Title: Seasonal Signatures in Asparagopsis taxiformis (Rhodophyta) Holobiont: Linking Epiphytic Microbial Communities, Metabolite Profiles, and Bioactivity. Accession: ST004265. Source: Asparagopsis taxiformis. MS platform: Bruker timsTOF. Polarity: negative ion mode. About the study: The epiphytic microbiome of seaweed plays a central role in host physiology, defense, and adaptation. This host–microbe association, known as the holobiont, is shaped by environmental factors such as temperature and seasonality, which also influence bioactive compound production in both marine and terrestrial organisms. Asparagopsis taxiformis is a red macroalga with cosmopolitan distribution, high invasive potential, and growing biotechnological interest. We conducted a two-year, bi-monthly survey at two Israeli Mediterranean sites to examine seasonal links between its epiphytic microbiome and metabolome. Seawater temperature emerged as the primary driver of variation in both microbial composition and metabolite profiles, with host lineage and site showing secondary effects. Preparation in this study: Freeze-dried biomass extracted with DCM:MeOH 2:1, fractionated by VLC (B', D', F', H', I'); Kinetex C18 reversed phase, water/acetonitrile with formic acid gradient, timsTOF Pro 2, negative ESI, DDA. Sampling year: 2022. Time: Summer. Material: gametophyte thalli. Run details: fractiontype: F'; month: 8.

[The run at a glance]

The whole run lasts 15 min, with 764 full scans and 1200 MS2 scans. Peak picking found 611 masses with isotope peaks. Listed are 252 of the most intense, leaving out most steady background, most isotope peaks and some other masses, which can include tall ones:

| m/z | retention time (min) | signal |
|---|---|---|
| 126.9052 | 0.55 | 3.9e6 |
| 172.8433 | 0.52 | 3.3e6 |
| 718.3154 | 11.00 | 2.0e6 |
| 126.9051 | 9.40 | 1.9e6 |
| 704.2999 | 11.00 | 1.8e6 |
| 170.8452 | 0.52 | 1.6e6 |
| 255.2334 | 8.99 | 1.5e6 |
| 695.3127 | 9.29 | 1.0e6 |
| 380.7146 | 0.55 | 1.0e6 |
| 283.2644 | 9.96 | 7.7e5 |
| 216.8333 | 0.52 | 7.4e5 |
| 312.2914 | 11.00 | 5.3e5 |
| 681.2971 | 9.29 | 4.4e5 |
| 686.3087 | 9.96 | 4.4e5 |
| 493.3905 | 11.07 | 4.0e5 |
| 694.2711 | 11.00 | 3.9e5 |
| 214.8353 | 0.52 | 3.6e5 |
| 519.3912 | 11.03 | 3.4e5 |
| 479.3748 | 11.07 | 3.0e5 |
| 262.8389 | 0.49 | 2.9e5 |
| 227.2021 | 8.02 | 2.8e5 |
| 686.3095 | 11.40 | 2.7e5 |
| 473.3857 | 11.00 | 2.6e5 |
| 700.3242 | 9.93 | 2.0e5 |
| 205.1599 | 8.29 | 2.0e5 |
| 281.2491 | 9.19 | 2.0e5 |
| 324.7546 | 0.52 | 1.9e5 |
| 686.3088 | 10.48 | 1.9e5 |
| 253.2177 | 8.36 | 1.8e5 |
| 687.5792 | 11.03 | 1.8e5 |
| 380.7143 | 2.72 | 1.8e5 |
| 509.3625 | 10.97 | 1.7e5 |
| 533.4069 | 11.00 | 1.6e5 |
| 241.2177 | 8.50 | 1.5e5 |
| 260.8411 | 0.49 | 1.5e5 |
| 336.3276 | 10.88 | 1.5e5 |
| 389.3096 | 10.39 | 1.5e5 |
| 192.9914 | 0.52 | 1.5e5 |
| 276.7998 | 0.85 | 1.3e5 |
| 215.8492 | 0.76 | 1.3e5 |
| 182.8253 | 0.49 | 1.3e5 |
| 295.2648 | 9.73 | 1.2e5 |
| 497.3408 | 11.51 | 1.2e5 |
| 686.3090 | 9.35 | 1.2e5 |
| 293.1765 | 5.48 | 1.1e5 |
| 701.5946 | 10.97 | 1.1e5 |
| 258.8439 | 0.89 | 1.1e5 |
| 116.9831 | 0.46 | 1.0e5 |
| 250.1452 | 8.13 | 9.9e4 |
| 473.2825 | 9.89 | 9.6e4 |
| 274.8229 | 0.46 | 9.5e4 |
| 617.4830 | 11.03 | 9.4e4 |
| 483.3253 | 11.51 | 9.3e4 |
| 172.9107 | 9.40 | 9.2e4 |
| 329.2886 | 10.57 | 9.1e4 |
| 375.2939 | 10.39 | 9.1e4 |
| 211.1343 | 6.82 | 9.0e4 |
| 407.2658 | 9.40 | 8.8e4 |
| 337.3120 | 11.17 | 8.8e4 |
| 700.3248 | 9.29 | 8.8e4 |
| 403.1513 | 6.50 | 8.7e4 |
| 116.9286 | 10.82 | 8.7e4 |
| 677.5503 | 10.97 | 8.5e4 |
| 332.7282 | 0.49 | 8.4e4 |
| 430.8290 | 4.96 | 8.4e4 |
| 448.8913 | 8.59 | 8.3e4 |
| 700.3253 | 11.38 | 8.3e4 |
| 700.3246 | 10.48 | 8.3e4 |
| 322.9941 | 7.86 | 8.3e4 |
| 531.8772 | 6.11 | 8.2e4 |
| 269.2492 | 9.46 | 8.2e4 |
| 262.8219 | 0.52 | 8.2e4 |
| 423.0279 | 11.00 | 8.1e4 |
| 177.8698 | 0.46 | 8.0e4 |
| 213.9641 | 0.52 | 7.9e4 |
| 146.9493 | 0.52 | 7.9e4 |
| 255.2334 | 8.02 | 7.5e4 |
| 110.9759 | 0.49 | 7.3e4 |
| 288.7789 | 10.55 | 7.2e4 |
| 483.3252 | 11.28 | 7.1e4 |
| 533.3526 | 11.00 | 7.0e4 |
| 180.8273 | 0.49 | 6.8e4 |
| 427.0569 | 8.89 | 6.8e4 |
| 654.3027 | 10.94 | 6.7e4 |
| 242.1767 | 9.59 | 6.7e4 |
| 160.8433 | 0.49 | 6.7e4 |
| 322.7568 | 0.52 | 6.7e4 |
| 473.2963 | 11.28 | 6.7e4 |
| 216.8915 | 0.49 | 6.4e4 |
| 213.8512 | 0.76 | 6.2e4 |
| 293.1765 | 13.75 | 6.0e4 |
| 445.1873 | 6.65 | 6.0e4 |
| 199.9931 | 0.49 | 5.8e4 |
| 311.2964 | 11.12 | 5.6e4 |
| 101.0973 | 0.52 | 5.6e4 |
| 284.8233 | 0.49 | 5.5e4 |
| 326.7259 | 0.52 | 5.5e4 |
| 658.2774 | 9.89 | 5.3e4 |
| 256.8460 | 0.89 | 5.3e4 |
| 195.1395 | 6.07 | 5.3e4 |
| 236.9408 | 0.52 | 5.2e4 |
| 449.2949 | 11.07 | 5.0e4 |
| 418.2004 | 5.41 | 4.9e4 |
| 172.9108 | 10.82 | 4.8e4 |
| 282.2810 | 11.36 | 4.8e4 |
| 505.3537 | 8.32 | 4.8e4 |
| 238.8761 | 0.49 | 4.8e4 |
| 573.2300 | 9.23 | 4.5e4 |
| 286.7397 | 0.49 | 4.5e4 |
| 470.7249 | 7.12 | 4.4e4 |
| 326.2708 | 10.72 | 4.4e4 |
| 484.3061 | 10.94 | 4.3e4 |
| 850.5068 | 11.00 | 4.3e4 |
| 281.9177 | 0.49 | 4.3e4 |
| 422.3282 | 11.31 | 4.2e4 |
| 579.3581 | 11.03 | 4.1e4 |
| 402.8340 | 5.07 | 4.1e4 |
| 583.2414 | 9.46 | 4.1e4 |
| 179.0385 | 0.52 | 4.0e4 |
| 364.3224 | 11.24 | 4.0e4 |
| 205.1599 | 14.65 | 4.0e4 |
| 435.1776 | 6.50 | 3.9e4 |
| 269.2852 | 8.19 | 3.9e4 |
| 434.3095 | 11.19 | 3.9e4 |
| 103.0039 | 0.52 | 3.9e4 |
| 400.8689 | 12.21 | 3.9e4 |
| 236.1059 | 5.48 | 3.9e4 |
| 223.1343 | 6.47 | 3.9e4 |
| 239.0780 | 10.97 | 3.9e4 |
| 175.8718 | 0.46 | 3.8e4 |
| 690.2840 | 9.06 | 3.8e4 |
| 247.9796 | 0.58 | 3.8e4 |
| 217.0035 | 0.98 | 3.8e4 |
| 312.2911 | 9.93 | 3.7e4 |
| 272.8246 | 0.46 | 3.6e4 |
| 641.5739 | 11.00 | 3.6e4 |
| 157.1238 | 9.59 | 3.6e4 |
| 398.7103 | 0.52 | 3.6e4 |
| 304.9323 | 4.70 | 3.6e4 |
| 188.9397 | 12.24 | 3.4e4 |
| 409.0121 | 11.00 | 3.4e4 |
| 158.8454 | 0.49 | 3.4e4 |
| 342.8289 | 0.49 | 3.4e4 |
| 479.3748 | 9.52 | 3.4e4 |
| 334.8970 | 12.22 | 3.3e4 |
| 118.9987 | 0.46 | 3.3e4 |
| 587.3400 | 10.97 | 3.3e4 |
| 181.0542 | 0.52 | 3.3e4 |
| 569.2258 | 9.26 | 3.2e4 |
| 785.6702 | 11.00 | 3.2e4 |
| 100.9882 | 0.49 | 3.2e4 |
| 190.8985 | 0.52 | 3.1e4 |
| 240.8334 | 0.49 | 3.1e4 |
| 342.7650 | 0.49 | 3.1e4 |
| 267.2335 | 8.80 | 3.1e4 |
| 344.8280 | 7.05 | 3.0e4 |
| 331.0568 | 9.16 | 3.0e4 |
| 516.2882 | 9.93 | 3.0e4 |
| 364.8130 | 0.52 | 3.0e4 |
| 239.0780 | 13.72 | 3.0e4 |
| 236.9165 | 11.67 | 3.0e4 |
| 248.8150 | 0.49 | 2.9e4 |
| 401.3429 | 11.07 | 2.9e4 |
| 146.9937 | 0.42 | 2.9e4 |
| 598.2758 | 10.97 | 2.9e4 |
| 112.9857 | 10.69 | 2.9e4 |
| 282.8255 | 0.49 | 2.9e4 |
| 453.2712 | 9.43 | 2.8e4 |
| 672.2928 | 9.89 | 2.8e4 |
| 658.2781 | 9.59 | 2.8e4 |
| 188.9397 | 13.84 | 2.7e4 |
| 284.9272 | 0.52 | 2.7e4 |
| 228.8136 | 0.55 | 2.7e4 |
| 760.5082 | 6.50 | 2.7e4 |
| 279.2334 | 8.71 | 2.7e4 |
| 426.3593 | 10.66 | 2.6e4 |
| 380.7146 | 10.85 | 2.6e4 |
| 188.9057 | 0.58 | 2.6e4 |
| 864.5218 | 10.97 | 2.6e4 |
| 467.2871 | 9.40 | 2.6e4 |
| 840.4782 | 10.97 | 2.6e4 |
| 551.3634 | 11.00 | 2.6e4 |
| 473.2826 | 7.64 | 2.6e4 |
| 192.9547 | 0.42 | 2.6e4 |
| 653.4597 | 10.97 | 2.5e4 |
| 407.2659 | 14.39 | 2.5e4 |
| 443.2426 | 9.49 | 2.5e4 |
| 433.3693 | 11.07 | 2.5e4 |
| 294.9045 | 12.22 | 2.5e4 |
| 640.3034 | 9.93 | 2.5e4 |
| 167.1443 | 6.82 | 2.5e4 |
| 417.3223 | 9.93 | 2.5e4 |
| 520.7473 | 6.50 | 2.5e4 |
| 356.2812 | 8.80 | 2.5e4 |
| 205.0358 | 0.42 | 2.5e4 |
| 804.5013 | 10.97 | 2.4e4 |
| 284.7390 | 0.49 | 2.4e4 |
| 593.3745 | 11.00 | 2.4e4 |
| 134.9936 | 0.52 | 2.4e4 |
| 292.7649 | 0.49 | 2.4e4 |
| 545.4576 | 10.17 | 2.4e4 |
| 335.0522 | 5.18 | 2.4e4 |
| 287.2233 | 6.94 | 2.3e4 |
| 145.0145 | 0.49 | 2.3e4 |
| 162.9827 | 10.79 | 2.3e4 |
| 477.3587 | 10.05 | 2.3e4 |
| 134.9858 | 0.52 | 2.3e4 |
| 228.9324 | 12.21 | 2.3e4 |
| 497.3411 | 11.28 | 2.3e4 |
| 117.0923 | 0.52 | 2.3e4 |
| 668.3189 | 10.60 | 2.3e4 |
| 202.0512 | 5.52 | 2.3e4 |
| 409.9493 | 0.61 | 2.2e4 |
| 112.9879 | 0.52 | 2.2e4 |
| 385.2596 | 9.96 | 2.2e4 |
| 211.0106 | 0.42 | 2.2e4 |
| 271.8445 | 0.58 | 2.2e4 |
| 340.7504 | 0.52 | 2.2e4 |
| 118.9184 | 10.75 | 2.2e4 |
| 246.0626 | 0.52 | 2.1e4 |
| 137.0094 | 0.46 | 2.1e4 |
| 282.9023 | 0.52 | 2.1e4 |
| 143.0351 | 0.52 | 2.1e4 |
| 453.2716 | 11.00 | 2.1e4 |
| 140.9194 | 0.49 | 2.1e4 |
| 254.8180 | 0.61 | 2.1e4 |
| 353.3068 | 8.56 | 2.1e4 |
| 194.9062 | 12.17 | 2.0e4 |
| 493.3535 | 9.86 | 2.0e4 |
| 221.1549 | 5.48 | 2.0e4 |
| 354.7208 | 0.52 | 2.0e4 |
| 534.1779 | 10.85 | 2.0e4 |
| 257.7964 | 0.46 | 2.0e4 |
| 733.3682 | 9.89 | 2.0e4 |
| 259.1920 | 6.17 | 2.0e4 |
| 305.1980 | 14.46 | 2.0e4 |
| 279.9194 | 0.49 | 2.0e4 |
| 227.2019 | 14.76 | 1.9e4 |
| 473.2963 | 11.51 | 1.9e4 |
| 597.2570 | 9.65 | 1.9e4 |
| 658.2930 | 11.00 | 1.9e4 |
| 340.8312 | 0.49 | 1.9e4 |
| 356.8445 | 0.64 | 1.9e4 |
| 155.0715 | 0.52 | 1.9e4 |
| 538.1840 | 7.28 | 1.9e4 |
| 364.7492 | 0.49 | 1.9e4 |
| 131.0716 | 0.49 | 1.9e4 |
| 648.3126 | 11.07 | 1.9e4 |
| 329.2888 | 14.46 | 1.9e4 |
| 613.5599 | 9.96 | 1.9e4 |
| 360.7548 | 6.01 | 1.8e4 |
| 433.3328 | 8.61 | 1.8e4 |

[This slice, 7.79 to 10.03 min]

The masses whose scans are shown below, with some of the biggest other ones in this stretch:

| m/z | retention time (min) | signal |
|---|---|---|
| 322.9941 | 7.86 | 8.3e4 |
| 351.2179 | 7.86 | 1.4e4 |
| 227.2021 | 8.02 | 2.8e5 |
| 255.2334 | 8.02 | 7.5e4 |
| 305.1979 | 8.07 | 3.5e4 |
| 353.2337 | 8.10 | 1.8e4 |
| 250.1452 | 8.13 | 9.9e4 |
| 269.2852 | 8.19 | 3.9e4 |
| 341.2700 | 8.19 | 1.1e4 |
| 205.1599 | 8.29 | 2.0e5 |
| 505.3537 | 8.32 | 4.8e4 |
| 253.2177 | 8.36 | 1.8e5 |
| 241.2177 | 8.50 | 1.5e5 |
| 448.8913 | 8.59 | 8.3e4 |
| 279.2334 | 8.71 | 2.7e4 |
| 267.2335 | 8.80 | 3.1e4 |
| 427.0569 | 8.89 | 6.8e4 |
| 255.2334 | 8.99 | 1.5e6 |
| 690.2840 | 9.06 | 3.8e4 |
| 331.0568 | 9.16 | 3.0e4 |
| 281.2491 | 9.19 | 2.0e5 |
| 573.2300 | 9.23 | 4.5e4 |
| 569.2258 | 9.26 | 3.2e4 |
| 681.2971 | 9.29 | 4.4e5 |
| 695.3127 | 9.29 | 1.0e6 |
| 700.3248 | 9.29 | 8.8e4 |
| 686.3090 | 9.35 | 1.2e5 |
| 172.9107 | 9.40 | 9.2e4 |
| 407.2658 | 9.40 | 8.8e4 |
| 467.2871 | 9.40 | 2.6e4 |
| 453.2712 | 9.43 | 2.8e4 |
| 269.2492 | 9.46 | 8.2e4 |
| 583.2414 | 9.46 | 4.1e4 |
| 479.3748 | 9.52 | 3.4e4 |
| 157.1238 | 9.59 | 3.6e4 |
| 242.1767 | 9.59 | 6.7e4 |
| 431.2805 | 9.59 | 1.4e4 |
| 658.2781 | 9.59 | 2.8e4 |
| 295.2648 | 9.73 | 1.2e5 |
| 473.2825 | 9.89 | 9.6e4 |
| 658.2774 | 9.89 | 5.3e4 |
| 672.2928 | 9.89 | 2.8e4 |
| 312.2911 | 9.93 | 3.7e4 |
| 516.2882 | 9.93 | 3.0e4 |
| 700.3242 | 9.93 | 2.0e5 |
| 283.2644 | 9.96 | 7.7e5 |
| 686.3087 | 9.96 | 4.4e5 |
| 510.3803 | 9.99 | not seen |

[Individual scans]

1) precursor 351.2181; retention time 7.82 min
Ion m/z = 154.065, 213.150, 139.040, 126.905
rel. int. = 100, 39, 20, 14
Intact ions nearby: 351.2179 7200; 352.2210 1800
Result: The ion is C20H31O5-. This scan alone may not settle the call.
Structure candidates for C20H32O5 [M-H]-, most likely first:
  Levuglandin D2, CCCCCC(O)C=CC(C(C)=O)C(C=O)CC=CCCCC(=O)O 22%
  none of these 78%
Peak assignments:
  m/z 213.150 C12H21O3-
  m/z 154.065 C8H10O3-•
  m/z 139.040 C7H7O3-

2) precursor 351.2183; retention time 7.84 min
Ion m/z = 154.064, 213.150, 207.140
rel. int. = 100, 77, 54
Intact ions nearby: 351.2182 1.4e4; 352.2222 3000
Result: The ion is C20H31O5-.
Structure candidates for C20H32O5 [M-H]-, most likely first:
  Levuglandin D2, CCCCCC(O)C=CC(C(C)=O)C(C=O)CC=CCCCC(=O)O 28%
  none of these 72%
Peak assignments:
  m/z 213.150 C12H21O3-
  m/z 207.140 C13H19O2-
  m/z 154.064 C8H10O3-•

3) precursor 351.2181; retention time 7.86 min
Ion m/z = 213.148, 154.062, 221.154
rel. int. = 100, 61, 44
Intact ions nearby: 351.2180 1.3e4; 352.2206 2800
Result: The ion is C20H31O5-. This scan alone may not settle the call.

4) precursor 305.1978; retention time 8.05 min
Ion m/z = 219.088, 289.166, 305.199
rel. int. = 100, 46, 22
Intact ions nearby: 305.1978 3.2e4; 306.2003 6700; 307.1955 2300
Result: Tentative composition C15H29O6-. This scan alone may not settle the call.
Peak assignments:
  m/z 305.199 C15H29O6- precursor
  m/z 289.166 C14H25O6- (CH4 lost)
  m/z 219.088 C9H15O6- (C6H14 lost)

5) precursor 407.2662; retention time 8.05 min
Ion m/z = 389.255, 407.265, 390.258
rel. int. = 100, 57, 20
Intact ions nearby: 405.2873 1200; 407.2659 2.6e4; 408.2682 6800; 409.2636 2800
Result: Tentative composition C20H39O8-. Possibly formed in the source.
Peak assignments:
  m/z 407.265 C20H39O8- precursor
  m/z 389.255 C20H37O7- (H2O lost)

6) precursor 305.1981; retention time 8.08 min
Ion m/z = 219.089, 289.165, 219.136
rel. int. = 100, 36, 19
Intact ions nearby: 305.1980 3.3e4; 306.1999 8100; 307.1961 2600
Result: Tentative composition C15H29O6-. This scan alone may not settle the call.

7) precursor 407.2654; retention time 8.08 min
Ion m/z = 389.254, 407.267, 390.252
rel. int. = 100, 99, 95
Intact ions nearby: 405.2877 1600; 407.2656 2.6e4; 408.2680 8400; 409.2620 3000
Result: Tentative composition C20H39O8-. Possibly formed in the source.
Peak assignments:
  m/z 407.267 C20H39O8- precursor
  m/z 389.254 C20H37O7- (H2O lost)

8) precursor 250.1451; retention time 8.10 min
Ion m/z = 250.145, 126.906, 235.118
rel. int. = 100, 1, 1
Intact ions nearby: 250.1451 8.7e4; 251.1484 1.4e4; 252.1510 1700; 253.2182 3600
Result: The ion is C14H20NO3-. This scan alone may not settle the call.

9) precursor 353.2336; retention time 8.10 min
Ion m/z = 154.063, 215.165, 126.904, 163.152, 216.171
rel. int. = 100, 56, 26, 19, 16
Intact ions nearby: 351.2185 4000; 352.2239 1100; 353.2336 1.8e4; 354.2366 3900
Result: The ion is C20H33O5-.
Structure candidates for C20H34O5 [M-H]-, most likely first:
  dinoprost, CCCCCC(O)C=CC1C(O)CC(O)C1CC=CCCCC(=O)O 14%
  none of these 86%
Peak assignments:
  m/z 215.165 C12H23O3-
  m/z 154.063 C8H10O3-•

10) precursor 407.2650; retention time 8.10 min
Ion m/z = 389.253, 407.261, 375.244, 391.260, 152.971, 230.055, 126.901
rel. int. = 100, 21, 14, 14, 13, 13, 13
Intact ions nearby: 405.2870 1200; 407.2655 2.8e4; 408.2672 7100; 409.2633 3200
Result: Tentative composition C20H39O8-. Possibly formed in the source.
Peak assignments:
  m/z 407.261 C20H39O8- precursor
  m/z 389.253 C20H37O7- (H2O lost)

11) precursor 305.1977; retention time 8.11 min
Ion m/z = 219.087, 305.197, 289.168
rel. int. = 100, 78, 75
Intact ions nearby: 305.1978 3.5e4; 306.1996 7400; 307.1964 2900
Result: Tentative composition C15H29O6-. This scan alone may not settle the call.
Peak assignments:
  m/z 305.197 C15H29O6- precursor
  m/z 219.087 C9H15O6- (C6H14 lost)

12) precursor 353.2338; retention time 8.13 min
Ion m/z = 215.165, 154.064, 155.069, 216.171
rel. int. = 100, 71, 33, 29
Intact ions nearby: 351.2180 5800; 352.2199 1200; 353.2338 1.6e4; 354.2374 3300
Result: The ion is C20H33O5-.
Peak assignments:
  m/z 215.165 C12H23O3-
  m/z 154.064 C8H10O3-•

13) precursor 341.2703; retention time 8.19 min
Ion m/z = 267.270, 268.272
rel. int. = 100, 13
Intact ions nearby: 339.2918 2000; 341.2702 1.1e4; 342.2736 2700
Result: The ion is C20H37O4-.
Peak assignments:
  m/z 267.270 C18H35O- (C2H2O3 lost)

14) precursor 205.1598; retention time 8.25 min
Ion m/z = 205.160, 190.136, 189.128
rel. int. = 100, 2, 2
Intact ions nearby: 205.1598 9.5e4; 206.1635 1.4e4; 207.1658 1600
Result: [M-H]- of C14H22O; best candidate, uncertain: 2,4-di-tert-Butylphenol, CC(C)(C)c1ccc(O)c(C(C)(C)C)c1. Likely class: Benzene and substituted derivatives.
Structure candidates for C14H22O [M-H]-, most likely first:
  2,4-di-tert-Butylphenol, CC(C)(C)c1ccc(O)c(C(C)(C)C)c1 54%
  2,6-Di-tert-butylphenol, CC(C)(C)c1cccc(C(C)(C)C)c1O 9%
  2,5-Di-tert-butylphenol, CC(C)(C)c1ccc(C(C)(C)C)c(O)c1 6%
  none of these 31%
Peak assignments:
  m/z 205.160 C14H21O- precursor
  m/z 190.136 C13H18O-•
  m/z 189.128 C13H17O- (CH4 lost)

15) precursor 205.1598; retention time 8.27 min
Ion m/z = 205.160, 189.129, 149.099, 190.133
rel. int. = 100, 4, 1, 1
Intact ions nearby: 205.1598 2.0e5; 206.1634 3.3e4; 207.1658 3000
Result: C14H21O-; most likely C14H22O as [M-H]-. No structure assigned.
Structure candidates for C14H22O [M-H]-, most likely first:
  2,6-Di-tert-butylphenol, CC(C)(C)c1cccc(C(C)(C)C)c1O 16%
  2,4-di-tert-Butylphenol, CC(C)(C)c1ccc(O)c(C(C)(C)C)c1 8%
  2-tert-butyl-3-methyl-6-propan-2-ylphenol, Cc1ccc(C(C)C)c(O)c1C(C)(C)C 5%
  2,3-ditert-butylphenol, CC(C)(C)c1cccc(O)c1C(C)(C)C 4%
  2,5-Di-tert-butylphenol, CC(C)(C)c1ccc(C(C)(C)C)c(O)c1 4%
  none of these 63%
Peak assignments:
  m/z 205.160 C14H21O- precursor
  m/z 189.129 C13H17O- (CH4 lost)

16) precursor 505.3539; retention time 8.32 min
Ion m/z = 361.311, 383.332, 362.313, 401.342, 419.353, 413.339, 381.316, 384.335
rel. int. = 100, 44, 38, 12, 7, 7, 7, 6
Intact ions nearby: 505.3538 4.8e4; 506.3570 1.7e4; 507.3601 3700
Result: Tentative composition C30H49O6-.
Peak assignments:
  m/z 419.353 C27H47O3- (C3H2O3 lost)
  m/z 401.342 C27H45O2-
  m/z 383.332 C27H43O-
  m/z 381.316 C27H41O-
  m/z 361.311 C24H41O2-

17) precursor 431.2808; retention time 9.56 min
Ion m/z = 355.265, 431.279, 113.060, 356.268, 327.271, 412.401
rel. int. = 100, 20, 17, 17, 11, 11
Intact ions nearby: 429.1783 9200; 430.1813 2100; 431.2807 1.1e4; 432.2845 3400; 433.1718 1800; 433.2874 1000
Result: Tentative composition C26H39O5-.
Peak assignments:
  m/z 431.279 C26H39O5- precursor
  m/z 355.265 C24H35O2- (C2H4O3 lost)
  m/z 327.271 C23H35O-
  m/z 113.060 C6H9O2-

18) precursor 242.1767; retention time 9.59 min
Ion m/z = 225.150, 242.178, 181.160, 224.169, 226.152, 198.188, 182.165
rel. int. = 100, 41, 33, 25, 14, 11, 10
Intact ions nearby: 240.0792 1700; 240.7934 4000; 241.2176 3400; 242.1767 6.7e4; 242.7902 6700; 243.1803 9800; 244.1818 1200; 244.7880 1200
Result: C13H24NO3-; most likely C13H25NO3 as [M-H]-. No structure assigned. Likely class: Fatty Acyls.
Structure candidates for C13H25NO3 [M-H]-, most likely first:
  13-amino-13-oxotridecanoic acid, NC(=O)CCCCCCCCCCCC(=O)O (in silico) 17%
  none of these 83%
Peak assignments:
  m/z 242.178 C13H24NO3- precursor
  m/z 225.150 C13H21O3- (NH3 lost)
  m/z 181.160 C12H21O- (CH3NO2 lost)

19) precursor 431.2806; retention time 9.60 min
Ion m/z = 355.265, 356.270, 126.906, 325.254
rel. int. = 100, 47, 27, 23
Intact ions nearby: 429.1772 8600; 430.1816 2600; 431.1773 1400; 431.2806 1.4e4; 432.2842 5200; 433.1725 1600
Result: The ion is C26H39O5-.
Structure candidates for C26H40O5 [M-H]-, most likely first:
  C=C1C2CC3C(C(C)C)C(OC)CC3(C)CC2C(C)=CCC2C(C)OC(=O)C(O)C12O 15%
  none of these 85%
Peak assignments:
  m/z 355.265 C24H35O2- (C2H4O3 lost)
  m/z 325.254 C23H33O-

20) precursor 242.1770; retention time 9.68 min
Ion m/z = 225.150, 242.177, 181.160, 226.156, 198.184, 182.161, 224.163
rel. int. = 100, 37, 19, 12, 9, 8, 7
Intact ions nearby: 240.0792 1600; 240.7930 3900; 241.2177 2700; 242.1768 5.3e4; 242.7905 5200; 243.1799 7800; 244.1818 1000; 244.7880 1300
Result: C13H24NO3-; most likely C13H25NO3 as [M-H]-. No structure assigned. Likely class: Fatty Acyls.
Structure candidates for C13H25NO3 [M-H]-, most likely first:
  13-amino-13-oxotridecanoic acid, NC(=O)CCCCCCCCCCCC(=O)O (in silico) 17%
  none of these 83%
Peak assignments:
  m/z 242.177 C13H24NO3- precursor
  m/z 225.150 C13H21O3- (NH3 lost)
  m/z 181.160 C12H21O- (CH3NO2 lost)

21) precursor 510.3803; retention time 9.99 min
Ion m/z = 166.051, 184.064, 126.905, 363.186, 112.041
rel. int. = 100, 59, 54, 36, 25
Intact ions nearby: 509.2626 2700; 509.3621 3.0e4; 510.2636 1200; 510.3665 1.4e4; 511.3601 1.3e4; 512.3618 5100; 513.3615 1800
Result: Tentative composition C29H52NO6-. Some main peaks are unassigned, so the spectrum may be mixed.

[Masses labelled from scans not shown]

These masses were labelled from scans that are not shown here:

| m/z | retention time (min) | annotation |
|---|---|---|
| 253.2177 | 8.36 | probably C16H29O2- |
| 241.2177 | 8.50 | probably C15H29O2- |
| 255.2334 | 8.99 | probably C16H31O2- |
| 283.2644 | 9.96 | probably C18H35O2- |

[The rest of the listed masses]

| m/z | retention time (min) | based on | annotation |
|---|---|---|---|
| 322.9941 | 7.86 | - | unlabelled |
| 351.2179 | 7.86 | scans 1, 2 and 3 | probably C20H31O5- |
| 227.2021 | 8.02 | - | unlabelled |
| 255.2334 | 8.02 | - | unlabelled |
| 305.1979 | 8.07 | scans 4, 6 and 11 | tentatively C15H29O6- |
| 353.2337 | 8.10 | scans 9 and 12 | C20H33O5- |
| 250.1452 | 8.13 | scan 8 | probably C14H20NO3- |
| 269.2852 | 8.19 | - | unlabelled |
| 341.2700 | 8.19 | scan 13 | C20H37O4- |
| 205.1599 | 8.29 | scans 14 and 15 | tentatively 2,4-di-tert-Butylphenol, C14H22O [M-H]-, usually a lab contaminant |
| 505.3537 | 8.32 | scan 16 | tentatively C30H49O6- |
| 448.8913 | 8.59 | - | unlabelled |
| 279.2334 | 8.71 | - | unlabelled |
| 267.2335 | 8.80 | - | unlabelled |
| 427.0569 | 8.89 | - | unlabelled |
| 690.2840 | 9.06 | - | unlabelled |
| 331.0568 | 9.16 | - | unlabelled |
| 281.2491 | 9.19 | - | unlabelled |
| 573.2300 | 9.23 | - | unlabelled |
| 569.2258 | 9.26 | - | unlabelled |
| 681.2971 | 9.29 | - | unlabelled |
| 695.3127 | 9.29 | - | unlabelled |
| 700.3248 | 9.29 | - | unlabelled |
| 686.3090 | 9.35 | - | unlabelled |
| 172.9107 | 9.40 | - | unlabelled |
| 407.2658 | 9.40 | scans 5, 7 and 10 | tentatively C20H39O8- |
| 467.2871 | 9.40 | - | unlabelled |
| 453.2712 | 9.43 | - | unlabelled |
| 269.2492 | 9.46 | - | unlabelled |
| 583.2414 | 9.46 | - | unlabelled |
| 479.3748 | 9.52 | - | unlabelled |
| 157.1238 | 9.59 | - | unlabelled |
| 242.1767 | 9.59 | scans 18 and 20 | probably C13H25NO3 [M-H]- |
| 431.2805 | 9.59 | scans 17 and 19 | tentatively C26H39O5- |
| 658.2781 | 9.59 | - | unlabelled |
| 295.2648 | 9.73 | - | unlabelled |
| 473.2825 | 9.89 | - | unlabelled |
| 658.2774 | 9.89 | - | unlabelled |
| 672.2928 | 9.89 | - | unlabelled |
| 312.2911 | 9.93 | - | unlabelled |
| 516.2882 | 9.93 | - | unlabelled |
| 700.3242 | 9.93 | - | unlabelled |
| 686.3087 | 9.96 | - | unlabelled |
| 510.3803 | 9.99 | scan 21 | tentatively C29H52NO6- (the spectrum may be mixed) (not in the survey scan, so doubtful) |